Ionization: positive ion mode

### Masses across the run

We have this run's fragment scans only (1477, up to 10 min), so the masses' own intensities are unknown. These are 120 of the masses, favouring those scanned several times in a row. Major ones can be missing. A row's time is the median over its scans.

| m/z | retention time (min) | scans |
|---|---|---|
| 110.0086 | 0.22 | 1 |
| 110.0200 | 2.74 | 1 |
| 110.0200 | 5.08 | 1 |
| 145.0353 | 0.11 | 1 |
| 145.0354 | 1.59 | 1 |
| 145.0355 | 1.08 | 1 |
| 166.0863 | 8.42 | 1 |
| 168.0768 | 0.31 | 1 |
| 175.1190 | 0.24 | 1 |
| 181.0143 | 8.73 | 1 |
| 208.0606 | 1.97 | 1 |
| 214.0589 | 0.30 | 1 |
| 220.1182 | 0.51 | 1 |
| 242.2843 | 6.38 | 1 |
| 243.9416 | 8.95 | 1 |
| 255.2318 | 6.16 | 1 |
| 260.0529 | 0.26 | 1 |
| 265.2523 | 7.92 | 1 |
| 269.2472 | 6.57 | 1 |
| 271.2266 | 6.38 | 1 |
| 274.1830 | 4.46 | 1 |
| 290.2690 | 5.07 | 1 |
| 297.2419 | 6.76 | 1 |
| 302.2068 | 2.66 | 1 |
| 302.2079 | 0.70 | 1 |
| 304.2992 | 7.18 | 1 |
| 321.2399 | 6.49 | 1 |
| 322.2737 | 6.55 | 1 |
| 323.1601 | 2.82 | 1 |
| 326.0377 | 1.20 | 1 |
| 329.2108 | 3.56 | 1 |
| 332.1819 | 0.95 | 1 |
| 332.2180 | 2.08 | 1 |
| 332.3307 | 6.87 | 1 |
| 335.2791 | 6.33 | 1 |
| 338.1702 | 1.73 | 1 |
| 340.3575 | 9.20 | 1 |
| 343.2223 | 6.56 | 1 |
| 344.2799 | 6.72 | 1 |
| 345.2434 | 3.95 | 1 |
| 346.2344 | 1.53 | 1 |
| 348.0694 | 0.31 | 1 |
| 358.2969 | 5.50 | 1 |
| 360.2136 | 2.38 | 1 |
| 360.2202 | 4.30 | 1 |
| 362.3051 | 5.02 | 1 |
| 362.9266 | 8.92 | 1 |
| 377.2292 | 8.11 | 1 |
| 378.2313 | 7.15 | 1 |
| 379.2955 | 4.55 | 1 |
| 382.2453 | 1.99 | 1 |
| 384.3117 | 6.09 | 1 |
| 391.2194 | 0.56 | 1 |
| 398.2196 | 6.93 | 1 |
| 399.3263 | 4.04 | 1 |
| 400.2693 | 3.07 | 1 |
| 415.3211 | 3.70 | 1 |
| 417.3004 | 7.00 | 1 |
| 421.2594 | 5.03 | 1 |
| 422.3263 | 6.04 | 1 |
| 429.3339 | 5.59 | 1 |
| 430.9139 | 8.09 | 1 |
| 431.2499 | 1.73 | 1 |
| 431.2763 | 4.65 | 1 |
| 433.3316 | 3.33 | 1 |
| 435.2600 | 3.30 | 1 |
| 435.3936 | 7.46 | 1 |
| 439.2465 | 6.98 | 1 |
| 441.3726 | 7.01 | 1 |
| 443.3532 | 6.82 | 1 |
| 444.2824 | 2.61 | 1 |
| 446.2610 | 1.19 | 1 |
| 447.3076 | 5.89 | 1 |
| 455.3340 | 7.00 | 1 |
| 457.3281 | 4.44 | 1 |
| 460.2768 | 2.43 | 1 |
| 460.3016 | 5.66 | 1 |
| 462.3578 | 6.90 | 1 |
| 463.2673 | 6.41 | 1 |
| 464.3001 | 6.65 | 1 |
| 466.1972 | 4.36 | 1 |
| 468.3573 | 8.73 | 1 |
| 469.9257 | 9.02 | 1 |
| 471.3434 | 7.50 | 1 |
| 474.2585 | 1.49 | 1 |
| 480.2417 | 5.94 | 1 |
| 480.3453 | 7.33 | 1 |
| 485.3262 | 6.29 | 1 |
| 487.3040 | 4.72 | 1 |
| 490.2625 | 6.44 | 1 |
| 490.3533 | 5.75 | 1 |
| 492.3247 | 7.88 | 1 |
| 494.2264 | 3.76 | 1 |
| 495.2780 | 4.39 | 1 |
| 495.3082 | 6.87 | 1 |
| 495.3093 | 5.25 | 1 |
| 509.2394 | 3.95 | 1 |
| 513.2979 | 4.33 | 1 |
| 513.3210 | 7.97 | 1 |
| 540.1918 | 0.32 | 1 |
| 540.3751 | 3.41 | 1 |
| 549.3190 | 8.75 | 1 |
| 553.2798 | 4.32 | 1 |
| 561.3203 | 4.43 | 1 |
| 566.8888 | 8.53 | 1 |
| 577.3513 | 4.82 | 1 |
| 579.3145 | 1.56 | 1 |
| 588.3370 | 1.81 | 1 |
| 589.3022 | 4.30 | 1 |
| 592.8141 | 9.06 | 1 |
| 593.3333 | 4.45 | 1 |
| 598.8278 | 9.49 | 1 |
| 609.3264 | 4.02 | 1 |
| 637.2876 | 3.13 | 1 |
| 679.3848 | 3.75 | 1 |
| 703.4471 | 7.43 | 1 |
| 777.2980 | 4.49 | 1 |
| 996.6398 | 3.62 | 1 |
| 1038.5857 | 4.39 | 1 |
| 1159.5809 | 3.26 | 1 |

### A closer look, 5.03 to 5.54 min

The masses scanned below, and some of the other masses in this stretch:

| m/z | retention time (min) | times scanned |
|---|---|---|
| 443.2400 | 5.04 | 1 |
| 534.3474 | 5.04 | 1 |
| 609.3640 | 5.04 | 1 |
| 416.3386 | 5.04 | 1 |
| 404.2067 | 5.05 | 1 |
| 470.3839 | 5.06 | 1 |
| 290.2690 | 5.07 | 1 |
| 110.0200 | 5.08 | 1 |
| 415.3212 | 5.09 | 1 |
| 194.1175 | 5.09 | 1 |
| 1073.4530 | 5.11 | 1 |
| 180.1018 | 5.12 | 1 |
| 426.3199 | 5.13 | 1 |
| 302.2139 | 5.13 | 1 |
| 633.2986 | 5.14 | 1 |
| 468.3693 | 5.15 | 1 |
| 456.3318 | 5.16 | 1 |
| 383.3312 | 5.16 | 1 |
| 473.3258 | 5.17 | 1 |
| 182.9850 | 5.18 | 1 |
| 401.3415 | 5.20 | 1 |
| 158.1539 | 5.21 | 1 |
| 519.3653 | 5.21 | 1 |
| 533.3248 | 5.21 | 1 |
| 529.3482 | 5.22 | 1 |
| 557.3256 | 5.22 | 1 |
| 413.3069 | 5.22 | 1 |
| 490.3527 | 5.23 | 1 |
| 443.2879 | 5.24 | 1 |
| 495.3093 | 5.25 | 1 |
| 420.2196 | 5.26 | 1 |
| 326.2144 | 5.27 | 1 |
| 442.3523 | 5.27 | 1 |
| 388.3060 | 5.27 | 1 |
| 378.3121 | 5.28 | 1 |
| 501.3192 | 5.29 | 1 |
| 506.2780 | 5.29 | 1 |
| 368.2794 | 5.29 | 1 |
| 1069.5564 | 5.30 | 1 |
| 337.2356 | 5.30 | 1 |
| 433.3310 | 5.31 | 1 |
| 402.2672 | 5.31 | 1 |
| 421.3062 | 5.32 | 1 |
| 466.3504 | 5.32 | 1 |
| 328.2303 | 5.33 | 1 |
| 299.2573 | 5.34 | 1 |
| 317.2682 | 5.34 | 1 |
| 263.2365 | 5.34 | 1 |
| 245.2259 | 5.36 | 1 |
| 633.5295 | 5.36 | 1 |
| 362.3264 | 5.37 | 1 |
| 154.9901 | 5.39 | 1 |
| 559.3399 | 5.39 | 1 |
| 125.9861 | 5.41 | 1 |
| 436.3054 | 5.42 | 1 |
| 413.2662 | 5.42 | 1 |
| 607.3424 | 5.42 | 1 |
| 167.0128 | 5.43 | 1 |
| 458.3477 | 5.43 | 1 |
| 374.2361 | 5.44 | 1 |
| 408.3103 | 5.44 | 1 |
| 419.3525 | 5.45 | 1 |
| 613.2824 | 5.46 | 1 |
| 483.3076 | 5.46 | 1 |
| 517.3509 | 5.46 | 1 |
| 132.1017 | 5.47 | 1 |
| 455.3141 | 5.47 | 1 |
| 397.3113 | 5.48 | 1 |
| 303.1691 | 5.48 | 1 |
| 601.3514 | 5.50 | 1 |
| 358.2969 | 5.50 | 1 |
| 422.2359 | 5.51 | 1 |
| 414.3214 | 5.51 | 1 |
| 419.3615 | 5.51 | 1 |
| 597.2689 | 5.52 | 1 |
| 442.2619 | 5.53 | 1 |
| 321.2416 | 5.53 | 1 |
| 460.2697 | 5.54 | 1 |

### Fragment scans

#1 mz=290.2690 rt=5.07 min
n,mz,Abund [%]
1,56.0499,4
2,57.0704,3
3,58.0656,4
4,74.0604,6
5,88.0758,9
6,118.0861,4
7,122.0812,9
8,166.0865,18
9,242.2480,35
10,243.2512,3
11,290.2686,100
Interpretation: Ion C16H36NO3+, likely [M+H]+ of C16H35NO3; structure open. Class: Organonitrogen compounds.
Candidates for C16H35NO3 [M+H]+, with the chance of each:
  N,N-bis(2-hydroxyethyl)dodecan-1-amine oxide, CCCCCCCCCCCC[N+]([O-])(CCO)CCO (0.49)
  other (0.51)
Annotated peaks:
  56.0499 C3H6N+
  57.0704 C4H9+
  58.0656 C3H8N+
  74.0604 C3H8NO+
  88.0758 C4H10NO+
  118.0861 C5H12NO2+ loss of C11H24O
  122.0812 C4H12NO3+ loss of C12H24
  242.2480 C15H32NO+ loss of CH4O2
  290.2686 precursor

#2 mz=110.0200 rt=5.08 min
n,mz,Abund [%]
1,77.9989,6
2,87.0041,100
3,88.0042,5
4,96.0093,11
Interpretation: Reads as inorganic or metal-containing ion. This scan alone may not settle the call.

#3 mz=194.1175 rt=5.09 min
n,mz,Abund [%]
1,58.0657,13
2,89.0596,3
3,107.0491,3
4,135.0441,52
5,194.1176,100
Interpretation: Tentatively (4-carboxyphenyl)methyl-trimethylazanium, C[N+](C)(C)Cc1ccc(C(=O)O)cc1 (C11H16NO2, [M]+).
Candidates for C11H16NO2 [M]+, with the chance of each:
  (4-carboxyphenyl)methyl-trimethylazanium, C[N+](C)(C)Cc1ccc(C(=O)O)cc1 (0.58)
  (3-carboxyphenyl)methyl-trimethylazanium, C[N+](C)(C)Cc1cccc(C(=O)O)c1 (0.06)
  other (0.36)
Annotated peaks:
  58.0657 C3H8N+ loss of C8H8O2
  107.0491 C7H7O+ loss of C4H9NO
  135.0441 C8H7O2+ loss of C3H9N
  194.1176 precursor

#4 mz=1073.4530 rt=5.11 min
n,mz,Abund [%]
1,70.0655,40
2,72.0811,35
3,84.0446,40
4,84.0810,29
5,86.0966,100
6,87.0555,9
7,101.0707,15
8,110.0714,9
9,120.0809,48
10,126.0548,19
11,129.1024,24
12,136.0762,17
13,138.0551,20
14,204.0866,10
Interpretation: Fragments with one fitting formula: 136.0762 C8H10NO+, 120.0809 C8H10N+, 101.0707 C4H9N2O+, 87.0555 C3H7N2O+, 86.0966 C5H12N+, 84.0810 C5H10N+, 84.0446 C4H6NO+, 72.0811 C4H10N+, 70.0655 C4H8N+. Often a marker: 136.0762 (tyrosine immonium), 120.0809 (phenylalanine immonium), 86.0966 (leucine or isoleucine immonium); isomers are possible.

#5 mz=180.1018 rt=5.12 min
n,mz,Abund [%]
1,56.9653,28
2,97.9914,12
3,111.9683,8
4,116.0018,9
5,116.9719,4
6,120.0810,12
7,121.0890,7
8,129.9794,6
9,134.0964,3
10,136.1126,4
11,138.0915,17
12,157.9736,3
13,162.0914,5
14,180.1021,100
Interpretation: Ion formula C10H14NO2+; adduct and structure open.

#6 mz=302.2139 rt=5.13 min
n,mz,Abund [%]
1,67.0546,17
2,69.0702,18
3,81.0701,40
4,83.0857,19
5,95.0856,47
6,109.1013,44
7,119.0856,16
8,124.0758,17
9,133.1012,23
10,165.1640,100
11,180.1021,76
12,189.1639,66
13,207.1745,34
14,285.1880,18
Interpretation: Ion formula probably C16H32NO2S+. This scan alone may not settle the call.
Annotated peaks:
  67.0546 C5H7+
  69.0702 C5H9+
  81.0701 C6H9+
  83.0857 C6H11+
  95.0856 C7H11+
  109.1013 C8H13+ loss of C8H19NO2S
  119.0856 C9H11+
  124.0758 C7H10NO+
  133.1012 C10H13+
  165.1640 C12H21+ loss of C4H11NO2S
  189.1639 C14H21+
  207.1745 C14H23O+
  285.1880 C16H29O2S+ loss of NH3

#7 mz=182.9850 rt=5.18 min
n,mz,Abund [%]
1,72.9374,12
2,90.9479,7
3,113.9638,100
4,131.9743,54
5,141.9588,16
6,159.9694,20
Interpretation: Reads as inorganic or metal-containing ion.

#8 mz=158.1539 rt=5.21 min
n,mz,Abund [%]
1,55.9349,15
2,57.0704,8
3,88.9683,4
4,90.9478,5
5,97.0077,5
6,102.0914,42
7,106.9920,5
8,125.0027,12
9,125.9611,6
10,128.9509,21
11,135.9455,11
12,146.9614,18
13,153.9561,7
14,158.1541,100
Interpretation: Ion C9H20NO+, likely [M+H]+ of C9H19NO; structure open.

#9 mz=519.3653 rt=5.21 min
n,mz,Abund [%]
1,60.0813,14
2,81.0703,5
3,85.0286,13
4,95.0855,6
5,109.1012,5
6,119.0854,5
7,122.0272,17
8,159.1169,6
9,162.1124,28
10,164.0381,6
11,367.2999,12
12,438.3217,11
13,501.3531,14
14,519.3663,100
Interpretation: Ion formula probably C29H52NaO6+. This scan alone may not settle the call.
Annotated peaks:
  81.0703 C6H9+
  85.0286 C4H5O2+
  95.0855 C7H11+
  109.1012 C8H13+
  119.0854 C9H11+
  159.1169 C12H15+
  367.2999 C26H39O+
  501.3531 C29H50NaO5+ loss of H2O
  519.3663 precursor

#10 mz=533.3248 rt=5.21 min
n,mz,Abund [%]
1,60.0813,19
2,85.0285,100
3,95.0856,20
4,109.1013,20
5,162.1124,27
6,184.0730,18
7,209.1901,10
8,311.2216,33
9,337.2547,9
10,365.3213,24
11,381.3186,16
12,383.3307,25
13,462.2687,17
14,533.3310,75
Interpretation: Fragments with one fitting formula: 109.1013 C8H13+, 95.0856 C7H11+, 85.0285 C4H5O2+, 60.0813 C3H10N+. Often a marker: 85.0285 (the acylcarnitine marker); isomers are possible.

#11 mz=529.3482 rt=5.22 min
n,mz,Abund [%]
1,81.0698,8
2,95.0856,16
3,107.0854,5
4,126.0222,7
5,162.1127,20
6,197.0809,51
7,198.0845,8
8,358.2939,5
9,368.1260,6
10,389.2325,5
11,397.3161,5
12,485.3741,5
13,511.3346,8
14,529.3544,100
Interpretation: Fragments with one fitting formula: 107.0854 C8H11+, 95.0856 C7H11+, 81.0698 C6H9+.

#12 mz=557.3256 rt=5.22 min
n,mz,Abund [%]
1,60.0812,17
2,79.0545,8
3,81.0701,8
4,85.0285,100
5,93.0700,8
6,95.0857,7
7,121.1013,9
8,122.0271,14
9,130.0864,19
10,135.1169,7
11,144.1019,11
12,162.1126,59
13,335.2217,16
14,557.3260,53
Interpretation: Fragments with one fitting formula: 135.1169 C10H15+, 121.1013 C9H13+, 95.0857 C7H11+, 93.0700 C7H9+, 85.0285 C4H5O2+, 81.0701 C6H9+, 79.0545 C6H7+, 60.0812 C3H10N+. Often a marker: 85.0285 (the acylcarnitine marker); isomers are possible. Formula candidates: C28H49N2O7S+ 0.08.

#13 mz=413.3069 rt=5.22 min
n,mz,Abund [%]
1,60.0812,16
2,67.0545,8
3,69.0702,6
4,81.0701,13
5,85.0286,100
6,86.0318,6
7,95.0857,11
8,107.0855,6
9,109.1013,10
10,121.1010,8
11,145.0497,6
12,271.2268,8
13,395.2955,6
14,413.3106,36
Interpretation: Ion formula C27H41O3+; adduct and structure open. Class: Steroids and steroid derivatives. This scan alone may not settle the call.
Candidates, with the chance of each:
  Calcipotriol, C=C1C(=CC=C2CCCC3(C)C2CCC3C(C)C=CC(O)C2CC2)CC(O)CC1O as [M+H]+ (0.17)
  C=C1C(=CC=C2CCCC3(C)C2CCC3C(C)CC#CC(C)(C)O)CC(O)CC1O as [M+H]+ (0.06)
  CC(C=CCC(C)C1CCC2C3C(O)CC4CC(O)CCC4(C)C3CC(O)C12C)C(=O)O as [M+H-2H2O]+ (0.05)
  other (0.72)
Annotated peaks:
  67.0545 C5H7+
  69.0702 C5H9+
  81.0701 C6H9+
  85.0286 C4H5O2+
  95.0857 C7H11+
  107.0855 C8H11+
  109.1013 C8H13+
  121.1010 C9H13+
  271.2268 C16H31O3+ loss of C11H10
  395.2955 C27H39O2+ loss of H2O

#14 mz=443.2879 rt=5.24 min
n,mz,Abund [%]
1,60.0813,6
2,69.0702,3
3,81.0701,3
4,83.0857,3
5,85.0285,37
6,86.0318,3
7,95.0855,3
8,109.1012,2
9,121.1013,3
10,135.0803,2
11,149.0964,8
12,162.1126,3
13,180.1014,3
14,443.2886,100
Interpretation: Ion formula probably C24H40N2NaO4+. This ion alone may not settle the call.
Annotated peaks:
  60.0813 C3H10N+
  69.0702 C5H9+
  81.0701 C6H9+
  83.0857 C6H11+
  85.0285 C4H5O2+
  95.0855 C7H11+
  109.1012 C8H13+
  121.1013 C9H13+
  135.0803 C9H11O+
  149.0964 C10H13O+
  162.1126 C7H16NO3+
  180.1014 C10H14NO2+
  443.2886 precursor

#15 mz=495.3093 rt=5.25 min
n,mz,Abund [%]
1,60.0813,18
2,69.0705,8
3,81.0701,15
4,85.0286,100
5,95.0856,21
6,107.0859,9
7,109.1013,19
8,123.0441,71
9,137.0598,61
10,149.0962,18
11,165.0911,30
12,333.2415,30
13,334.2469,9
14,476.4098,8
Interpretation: Ion formula probably C29H44NaO5+. This ion alone may not settle the call.
Annotated peaks:
  69.0705 C5H9+
  81.0701 C6H9+
  85.0286 C4H5O2+
  95.0856 C7H11+
  107.0859 C8H11+
  109.1013 C8H13+
  123.0441 C7H7O2+
  137.0598 C8H9O2+
  149.0962 C10H13O+
  165.0911 C10H13O2+

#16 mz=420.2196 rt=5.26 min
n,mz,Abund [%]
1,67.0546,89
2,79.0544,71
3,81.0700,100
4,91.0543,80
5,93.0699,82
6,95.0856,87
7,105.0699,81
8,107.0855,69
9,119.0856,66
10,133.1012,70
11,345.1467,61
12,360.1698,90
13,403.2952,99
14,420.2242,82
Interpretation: Fragments with one fitting formula: 133.1012 C10H13+, 119.0856 C9H11+, 107.0855 C8H11+, 105.0699 C8H9+, 95.0856 C7H11+, 93.0699 C7H9+, 91.0543 C7H7+, 81.0700 C6H9+, 79.0544 C6H7+, 67.0546 C5H7+. Often a marker: 91.0543 (benzyl or tropylium); isomers are possible.

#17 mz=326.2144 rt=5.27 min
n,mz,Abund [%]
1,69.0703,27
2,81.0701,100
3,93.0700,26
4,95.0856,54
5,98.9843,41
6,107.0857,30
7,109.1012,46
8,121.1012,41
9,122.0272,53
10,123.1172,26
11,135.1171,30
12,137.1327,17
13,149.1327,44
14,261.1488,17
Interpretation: Tentatively S-farnesylcysteine, CC(C)=CCCC(C)=CCCC(C)=CCSCC(N)C(=O)O (C18H31NO2S, [M+H]+). Class: Prenol lipids.
Candidates for C18H31NO2S [M+H]+, with the chance of each:
  S-farnesylcysteine, CC(C)=CCCC(C)=CCCC(C)=CCSCC(N)C(=O)O (0.70)
  CC(C)=CCCC(C)=CCCC(C)=CCNC(CS)C(=O)O (0.08)
  other (0.22)
Annotated peaks:
  69.0703 C5H9+
  81.0701 C6H9+
  93.0700 C7H9+
  95.0856 C7H11+
  107.0857 C8H11+
  109.1012 C8H13+
  121.1012 C9H13+
  122.0272 C3H8NO2S+
  123.1172 C9H15+
  135.1171 C10H15+ loss of C8H17NO2S
  137.1327 C10H17+ loss of C8H15NO2S
  149.1327 C11H17+ loss of C7H15NO2S

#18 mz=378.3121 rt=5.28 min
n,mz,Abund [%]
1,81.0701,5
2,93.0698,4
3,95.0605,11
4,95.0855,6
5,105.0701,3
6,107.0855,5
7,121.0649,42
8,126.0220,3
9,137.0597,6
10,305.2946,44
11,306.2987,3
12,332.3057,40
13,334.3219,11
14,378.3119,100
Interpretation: Ion C22H40N3O2+, likely [M+H]+ of C22H39N3O2; structure open.
Annotated peaks:
  81.0701 C6H9+
  93.0698 C7H9+
  95.0605 C5H7N2+
  95.0855 C7H11+
  105.0701 C8H9+
  107.0855 C8H11+
  121.0649 C8H9O+
  137.0597 C8H9O2+
  305.2946 C20H37N2+ loss of C2H3NO2
  332.3057 C21H38N3+ loss of CH2O2
  334.3219 C21H40N3+ loss of CO2
  378.3119 precursor

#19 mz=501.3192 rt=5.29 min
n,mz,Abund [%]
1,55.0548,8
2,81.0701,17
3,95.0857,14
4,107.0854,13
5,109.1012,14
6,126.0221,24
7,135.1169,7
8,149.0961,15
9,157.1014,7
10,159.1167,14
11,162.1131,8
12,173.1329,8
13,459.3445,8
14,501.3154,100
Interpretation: Fragments with one fitting formula: 173.1329 C13H17+, 162.1131 C7H16NO3+, 159.1167 C12H15+, 157.1014 C12H13+, 135.1169 C10H15+, 109.1012 C8H13+, 107.0854 C8H11+, 95.0857 C7H11+, 81.0701 C6H9+, 55.0548 C4H7+.

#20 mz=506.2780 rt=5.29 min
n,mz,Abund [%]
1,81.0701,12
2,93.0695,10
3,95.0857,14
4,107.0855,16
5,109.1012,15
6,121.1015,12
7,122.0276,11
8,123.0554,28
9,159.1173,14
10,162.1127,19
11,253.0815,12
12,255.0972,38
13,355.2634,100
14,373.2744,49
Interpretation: Ion formula probably C24H44NO8S+.

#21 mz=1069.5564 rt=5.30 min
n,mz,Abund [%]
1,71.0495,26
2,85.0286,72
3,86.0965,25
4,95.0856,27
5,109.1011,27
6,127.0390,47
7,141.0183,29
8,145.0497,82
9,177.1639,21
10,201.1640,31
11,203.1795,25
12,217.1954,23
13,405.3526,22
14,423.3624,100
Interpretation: Fragments with one fitting formula: 109.1011 C8H13+, 95.0856 C7H11+, 86.0965 C5H12N+, 85.0286 C4H5O2+, 71.0495 C4H7O+. Often a marker: 86.0965 (leucine or isoleucine immonium); isomers are possible.

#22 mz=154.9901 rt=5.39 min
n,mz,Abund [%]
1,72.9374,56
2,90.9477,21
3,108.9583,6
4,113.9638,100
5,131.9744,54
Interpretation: Reads as inorganic or metal-containing ion.

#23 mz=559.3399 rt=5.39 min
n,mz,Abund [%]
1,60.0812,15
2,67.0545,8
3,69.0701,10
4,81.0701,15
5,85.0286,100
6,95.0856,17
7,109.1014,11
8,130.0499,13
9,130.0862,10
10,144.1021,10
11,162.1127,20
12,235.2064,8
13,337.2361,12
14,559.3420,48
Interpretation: Fragments with one fitting formula: 130.0499 C5H8NO3+, 109.1014 C8H13+, 95.0856 C7H11+, 85.0286 C4H5O2+, 81.0701 C6H9+, 69.0701 C5H9+, 67.0545 C5H7+, 60.0812 C3H10N+. Often a marker: 85.0286 (the acylcarnitine marker); isomers are possible. Formula candidates: C31H47N2O7+ 0.11.

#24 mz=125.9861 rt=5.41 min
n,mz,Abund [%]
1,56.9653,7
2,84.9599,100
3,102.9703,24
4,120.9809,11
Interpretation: Likely calcium adduct ion: CaC3H4NO2+.

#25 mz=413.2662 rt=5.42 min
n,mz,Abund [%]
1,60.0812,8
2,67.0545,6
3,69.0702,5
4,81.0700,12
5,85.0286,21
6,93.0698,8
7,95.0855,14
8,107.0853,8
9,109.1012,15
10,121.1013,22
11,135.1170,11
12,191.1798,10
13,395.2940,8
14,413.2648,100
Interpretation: Likely 12-Ketolithocholic acid, CC(CCC(=O)O)C1CCC2C3CCC4CC(O)CCC4(C)C3CC(=O)C12C or a close isomer (C24H38O4, [M+Na]+). Class: Steroids and steroid derivatives. This ion alone may not settle the call.
Annotated peaks:
  67.0545 C5H7+
  69.0702 C5H9+
  81.0700 C6H9+
  85.0286 C4H5O2+
  93.0698 C7H9+
  95.0855 C7H11+
  107.0853 C8H11+
  109.1012 C8H13+
  121.1013 C9H13+
  135.1170 C10H15+
  191.1798 C14H23+
  413.2648 precursor

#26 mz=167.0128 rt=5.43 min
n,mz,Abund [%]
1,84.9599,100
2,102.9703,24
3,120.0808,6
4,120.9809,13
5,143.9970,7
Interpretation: Reads as inorganic or metal-containing ion.

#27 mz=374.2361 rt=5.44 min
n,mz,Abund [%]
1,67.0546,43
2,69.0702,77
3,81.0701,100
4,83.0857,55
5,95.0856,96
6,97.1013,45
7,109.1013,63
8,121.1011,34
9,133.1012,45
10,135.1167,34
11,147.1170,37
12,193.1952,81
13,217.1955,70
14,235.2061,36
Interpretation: Ion C19H36NO4S+, likely [M+H]+ of C19H35NO4S; structure open.
Candidates for C19H35NO4S [M+H]+, with the chance of each:
  CCCCCCC=CCCCCCC(CC(=O)O)SCC(N)C(=O)O (in silico) (0.10)
  other (0.90)
Annotated peaks:
  67.0546 C5H7+
  69.0702 C5H9+
  81.0701 C6H9+
  83.0857 C6H11+
  95.0856 C7H11+
  97.1013 C7H13+
  109.1013 C8H13+
  121.1011 C9H13+
  133.1012 C10H13+
  135.1167 C10H15+
  147.1170 C11H15+
  193.1952 C14H25+ loss of C5H11NO4S
  217.1955 C16H25+
  235.2061 C16H27O+ loss of C3H9NO3S

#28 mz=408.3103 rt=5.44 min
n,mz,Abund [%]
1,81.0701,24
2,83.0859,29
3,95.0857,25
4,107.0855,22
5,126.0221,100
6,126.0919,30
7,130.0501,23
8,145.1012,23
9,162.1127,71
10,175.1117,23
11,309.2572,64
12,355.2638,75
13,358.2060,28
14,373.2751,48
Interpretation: Comes out with scan 25, and the two masses fit one molecule, C24H38O4, as [M+Na]+ there and [M+NH4]+ here. The ion is then C24H42NO4+.
Annotated peaks:
  81.0701 C6H9+
  83.0859 C6H11+
  95.0857 C7H11+
  107.0855 C8H11+
  145.1012 C11H13+
  162.1127 C7H16NO3+
  175.1117 C12H15O+
  309.2572 C23H33+
  355.2638 C24H35O2+ loss of 2 H2O + NH3
  373.2751 C24H37O3+ loss of H2O + NH3

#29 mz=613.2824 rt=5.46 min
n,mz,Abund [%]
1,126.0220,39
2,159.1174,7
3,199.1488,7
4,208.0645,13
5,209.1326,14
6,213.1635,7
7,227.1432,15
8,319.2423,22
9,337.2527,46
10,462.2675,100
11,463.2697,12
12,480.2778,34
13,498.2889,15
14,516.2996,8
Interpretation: Tentatively 3-Sulfocholyltaurine, CC(CCC(=O)NCCS(=O)(=O)O)C1CCC2C3C(O)CC4CC(OS(=O)(=O)O)CCC4(C)C3CC(O)C12C or a related isomer (C26H45NO10S2, [M+NH4]+). Class: Steroids and steroid derivatives.
Candidates for C26H45NO10S2 [M+NH4]+, with the chance of each:
  3-Sulfocholyltaurine, CC(CCC(=O)NCCS(=O)(=O)O)C1CCC2C3C(O)CC4CC(OS(=O)(=O)O)CCC4(C)C3CC(O)C12C (0.28)
  CC(CCC(=O)NCCS(=O)(=O)O)C1CCC2C3C(OS(=O)(=O)O)CC4CC(O)CCC4(C)C3CC(O)C12C (0.14)
  CC(CCC(=O)NCCS(=O)(=O)O)C1CCC2C3C(O)CC4CC(O)CCC4(C)C3CC(OS(=O)(=O)O)C12C (in silico) (0.03)
  other (0.55)
Annotated peaks:
  126.0220 C2H8NO3S+
  159.1174 C12H15+
  199.1488 C15H19+
  208.0645 C7H14NO4S+
  213.1635 C16H21+
  227.1432 C16H19O+
  462.2675 C22H40NO9+ loss of C4H9NOS2
  480.2778 C22H42NO10+ loss of C4H7NS2
  498.2889 C23H48NO6S2+ loss of C3HNO4
  516.2996 C26H46NO7S+ loss of H3NO3S

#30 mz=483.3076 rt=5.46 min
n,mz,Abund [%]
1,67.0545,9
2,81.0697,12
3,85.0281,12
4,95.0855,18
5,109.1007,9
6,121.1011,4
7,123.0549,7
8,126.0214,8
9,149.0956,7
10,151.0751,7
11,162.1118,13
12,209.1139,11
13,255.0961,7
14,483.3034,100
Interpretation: Fragments with one fitting formula: 121.1011 C9H13+, 109.1007 C8H13+, 95.0855 C7H11+, 85.0281 C4H5O2+, 81.0697 C6H9+, 67.0545 C5H7+. Formula candidates: C25H43N2O7+ 0.14.

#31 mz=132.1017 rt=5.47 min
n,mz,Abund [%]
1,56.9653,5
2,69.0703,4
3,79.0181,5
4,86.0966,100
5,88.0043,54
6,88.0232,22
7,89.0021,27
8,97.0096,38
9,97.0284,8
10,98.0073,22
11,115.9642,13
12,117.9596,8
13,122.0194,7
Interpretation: Tentatively Leucine, CC(C)CC(N)C(=O)O or a related isomer (C6H13NO2, [M+H]+). Much of the strong signal is not assigned to this ion.

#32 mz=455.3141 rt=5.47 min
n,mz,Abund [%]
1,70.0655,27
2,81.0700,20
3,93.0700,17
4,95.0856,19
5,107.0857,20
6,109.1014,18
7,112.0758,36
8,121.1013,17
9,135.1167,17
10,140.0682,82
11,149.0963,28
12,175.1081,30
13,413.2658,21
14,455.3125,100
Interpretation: Losses from the precursor: C3H6 to 413.2658. Fragments with one fitting formula: 135.1167 C10H15+, 121.1013 C9H13+, 109.1014 C8H13+, 107.0857 C8H11+, 95.0856 C7H11+, 93.0700 C7H9+, 81.0700 C6H9+, 70.0655 C4H8N+. Often a marker: 70.0655 (proline immonium); isomers are possible.

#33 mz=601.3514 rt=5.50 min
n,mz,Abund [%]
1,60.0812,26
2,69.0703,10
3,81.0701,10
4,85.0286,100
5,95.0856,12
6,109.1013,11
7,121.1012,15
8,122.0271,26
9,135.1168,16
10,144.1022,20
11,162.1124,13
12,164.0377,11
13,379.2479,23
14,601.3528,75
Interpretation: Fragments with one fitting formula: 135.1168 C10H15+, 121.1012 C9H13+, 109.1013 C8H13+, 95.0856 C7H11+, 85.0286 C4H5O2+, 81.0701 C6H9+, 69.0703 C5H9+, 60.0812 C3H10N+. Often a marker: 85.0286 (the acylcarnitine marker); isomers are possible.

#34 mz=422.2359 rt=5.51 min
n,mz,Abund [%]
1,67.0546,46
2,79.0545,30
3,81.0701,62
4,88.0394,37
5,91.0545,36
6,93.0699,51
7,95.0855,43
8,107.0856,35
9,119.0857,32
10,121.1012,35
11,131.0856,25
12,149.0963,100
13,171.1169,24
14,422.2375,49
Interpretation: Ion C23H36NO4S+, likely [M+H]+ of C23H35NO4S; structure open.
Candidates for C23H37NO5S [M+H-H2O]+, with the chance of each:
  LTE4, CCCCCC=CCC=CC=CC=CC(SCC(N)C(=O)O)C(O)CCCC(=O)O (0.10)
  other (0.90)
Annotated peaks:
  67.0546 C5H7+
  79.0545 C6H7+
  81.0701 C6H9+
  88.0394 C3H6NO2+
  91.0545 C7H7+
  93.0699 C7H9+
  95.0855 C7H11+
  107.0856 C8H11+
  119.0857 C9H11+
  121.1012 C9H13+
  131.0856 C10H11+
  149.0963 C10H13O+
  171.1169 C13H15+
  422.2375 precursor

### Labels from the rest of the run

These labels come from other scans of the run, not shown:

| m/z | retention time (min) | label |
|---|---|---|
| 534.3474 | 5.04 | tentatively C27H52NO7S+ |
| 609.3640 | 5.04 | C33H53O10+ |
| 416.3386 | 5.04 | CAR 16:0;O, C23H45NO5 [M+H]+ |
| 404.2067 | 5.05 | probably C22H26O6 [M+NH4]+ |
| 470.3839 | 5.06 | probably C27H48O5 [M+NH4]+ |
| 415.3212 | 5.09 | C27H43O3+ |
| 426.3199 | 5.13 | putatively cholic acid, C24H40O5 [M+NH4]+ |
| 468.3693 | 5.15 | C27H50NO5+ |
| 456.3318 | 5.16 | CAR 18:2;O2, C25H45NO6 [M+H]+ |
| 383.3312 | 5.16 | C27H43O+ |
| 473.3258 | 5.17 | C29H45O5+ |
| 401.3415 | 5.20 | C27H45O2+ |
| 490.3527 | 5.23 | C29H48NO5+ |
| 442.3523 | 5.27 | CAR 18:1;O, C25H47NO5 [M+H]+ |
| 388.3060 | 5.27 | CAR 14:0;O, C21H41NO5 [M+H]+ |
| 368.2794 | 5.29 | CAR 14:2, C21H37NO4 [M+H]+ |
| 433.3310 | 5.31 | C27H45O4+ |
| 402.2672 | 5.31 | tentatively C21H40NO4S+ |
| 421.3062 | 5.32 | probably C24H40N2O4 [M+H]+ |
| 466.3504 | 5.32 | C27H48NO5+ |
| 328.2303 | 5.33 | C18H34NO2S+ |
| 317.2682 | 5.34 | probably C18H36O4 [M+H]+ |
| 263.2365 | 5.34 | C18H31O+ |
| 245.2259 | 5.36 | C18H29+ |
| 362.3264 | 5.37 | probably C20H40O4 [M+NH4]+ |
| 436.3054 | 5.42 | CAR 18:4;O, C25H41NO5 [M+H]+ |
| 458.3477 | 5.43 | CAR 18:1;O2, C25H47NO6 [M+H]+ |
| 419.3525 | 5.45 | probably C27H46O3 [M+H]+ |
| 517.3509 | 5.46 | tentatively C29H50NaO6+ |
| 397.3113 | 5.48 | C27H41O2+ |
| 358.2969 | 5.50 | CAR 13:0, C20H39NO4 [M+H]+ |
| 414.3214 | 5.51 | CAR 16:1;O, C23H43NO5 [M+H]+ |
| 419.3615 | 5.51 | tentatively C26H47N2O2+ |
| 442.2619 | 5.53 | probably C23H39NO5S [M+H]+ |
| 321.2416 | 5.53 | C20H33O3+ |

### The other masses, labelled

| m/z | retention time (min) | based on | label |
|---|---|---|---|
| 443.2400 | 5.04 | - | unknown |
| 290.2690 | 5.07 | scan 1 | probably C16H35NO3 [M+H]+ |
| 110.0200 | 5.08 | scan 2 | probably an inorganic or metal-containing ion |
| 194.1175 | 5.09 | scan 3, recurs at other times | tentatively (4-carboxyphenyl)methyl-trimethylazanium, C11H16NO2 [M]+, usually a lab contaminant (perhaps background, or a peak's tail) |
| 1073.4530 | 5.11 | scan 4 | unknown |
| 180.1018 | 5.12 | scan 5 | probably C10H14NO2+ |
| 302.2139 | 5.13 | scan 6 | tentatively C16H32NO2S+ |
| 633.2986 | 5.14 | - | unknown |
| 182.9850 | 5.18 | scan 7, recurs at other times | probably an inorganic or metal-containing ion (perhaps background, or a peak's tail) |
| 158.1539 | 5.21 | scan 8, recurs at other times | probably C9H19NO [M+H]+ (perhaps background, or a peak's tail) |
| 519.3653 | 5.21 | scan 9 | tentatively C29H52NaO6+ |
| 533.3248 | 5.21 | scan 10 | unknown |
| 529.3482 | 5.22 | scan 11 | unknown |
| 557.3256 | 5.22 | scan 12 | unknown |
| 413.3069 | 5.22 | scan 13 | probably C27H41O3+ |
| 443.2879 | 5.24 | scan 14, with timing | probably [M+Na]+ of the molecule that gives 421.3062 (C24H40N2O4) |
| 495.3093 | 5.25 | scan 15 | tentatively C29H44NaO5+ |
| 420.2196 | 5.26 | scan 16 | unknown |
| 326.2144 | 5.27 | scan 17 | tentatively S-farnesylcysteine, C18H31NO2S [M+H]+ |
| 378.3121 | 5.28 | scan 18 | probably C22H39N3O2 [M+H]+ |
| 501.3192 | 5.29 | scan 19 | unknown |
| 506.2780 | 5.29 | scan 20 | tentatively C24H44NO8S+ |
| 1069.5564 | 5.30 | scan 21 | unknown |
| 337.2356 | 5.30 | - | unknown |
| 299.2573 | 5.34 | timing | probably [M+H-H2O]+ of the molecule that gives 317.2682 (C18H36O4) |
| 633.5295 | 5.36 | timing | probably [2M+H]+ of the molecule that gives 317.2682 (C18H36O4) |
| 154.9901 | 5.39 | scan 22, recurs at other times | probably an inorganic or metal-containing ion (perhaps background, or a peak's tail) |
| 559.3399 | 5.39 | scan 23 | unknown |
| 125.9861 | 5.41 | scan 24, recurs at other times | probably a calcium adduct ion (perhaps background, or a peak's tail) |
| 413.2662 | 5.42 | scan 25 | likely 12-Ketolithocholic acid or an isomer, C24H38O4 [M+Na]+ |
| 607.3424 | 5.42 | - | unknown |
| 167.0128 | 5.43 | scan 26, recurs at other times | probably an inorganic or metal-containing ion (perhaps background, or a peak's tail) |
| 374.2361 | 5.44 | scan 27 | probably C19H35NO4S [M+H]+ |
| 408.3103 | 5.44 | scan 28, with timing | probably [M+NH4]+ of the molecule that gives 413.2662 (likely 12-Ketolithocholic acid or an isomer) |
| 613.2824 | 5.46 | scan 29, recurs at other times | tentatively 3-Sulfocholyltaurine or an isomer, C26H45NO10S2 [M+NH4]+ (perhaps background, or a peak's tail) |
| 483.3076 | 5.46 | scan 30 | unknown |
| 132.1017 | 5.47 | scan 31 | tentatively Leucine or an isomer, C6H13NO2 [M+H]+ (the spectrum may be mixed) |
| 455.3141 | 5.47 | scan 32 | unknown |
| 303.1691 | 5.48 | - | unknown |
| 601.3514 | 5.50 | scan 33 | unknown |
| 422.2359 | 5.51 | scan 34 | probably C23H35NO4S [M+H]+ |
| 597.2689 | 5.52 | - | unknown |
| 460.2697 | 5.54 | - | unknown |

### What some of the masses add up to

- At 5.32 min, 2 masses probably come from one molecule, C24H40N2O4: 421.3062 [M+H]+ and 443.2879 [M+Na]+.
- At 5.34 min, 3 masses probably come from one molecule, C18H36O4: 317.2682 [M+H]+, 299.2573 [M+H-H2O]+ and 633.5295 [2M+H]+.
- At 5.42 min, 2 masses probably come from one molecule, likely 12-Ketolithocholic acid or an isomer (C24H38O4): 413.2662 [M+Na]+ and 408.3103 [M+NH4]+.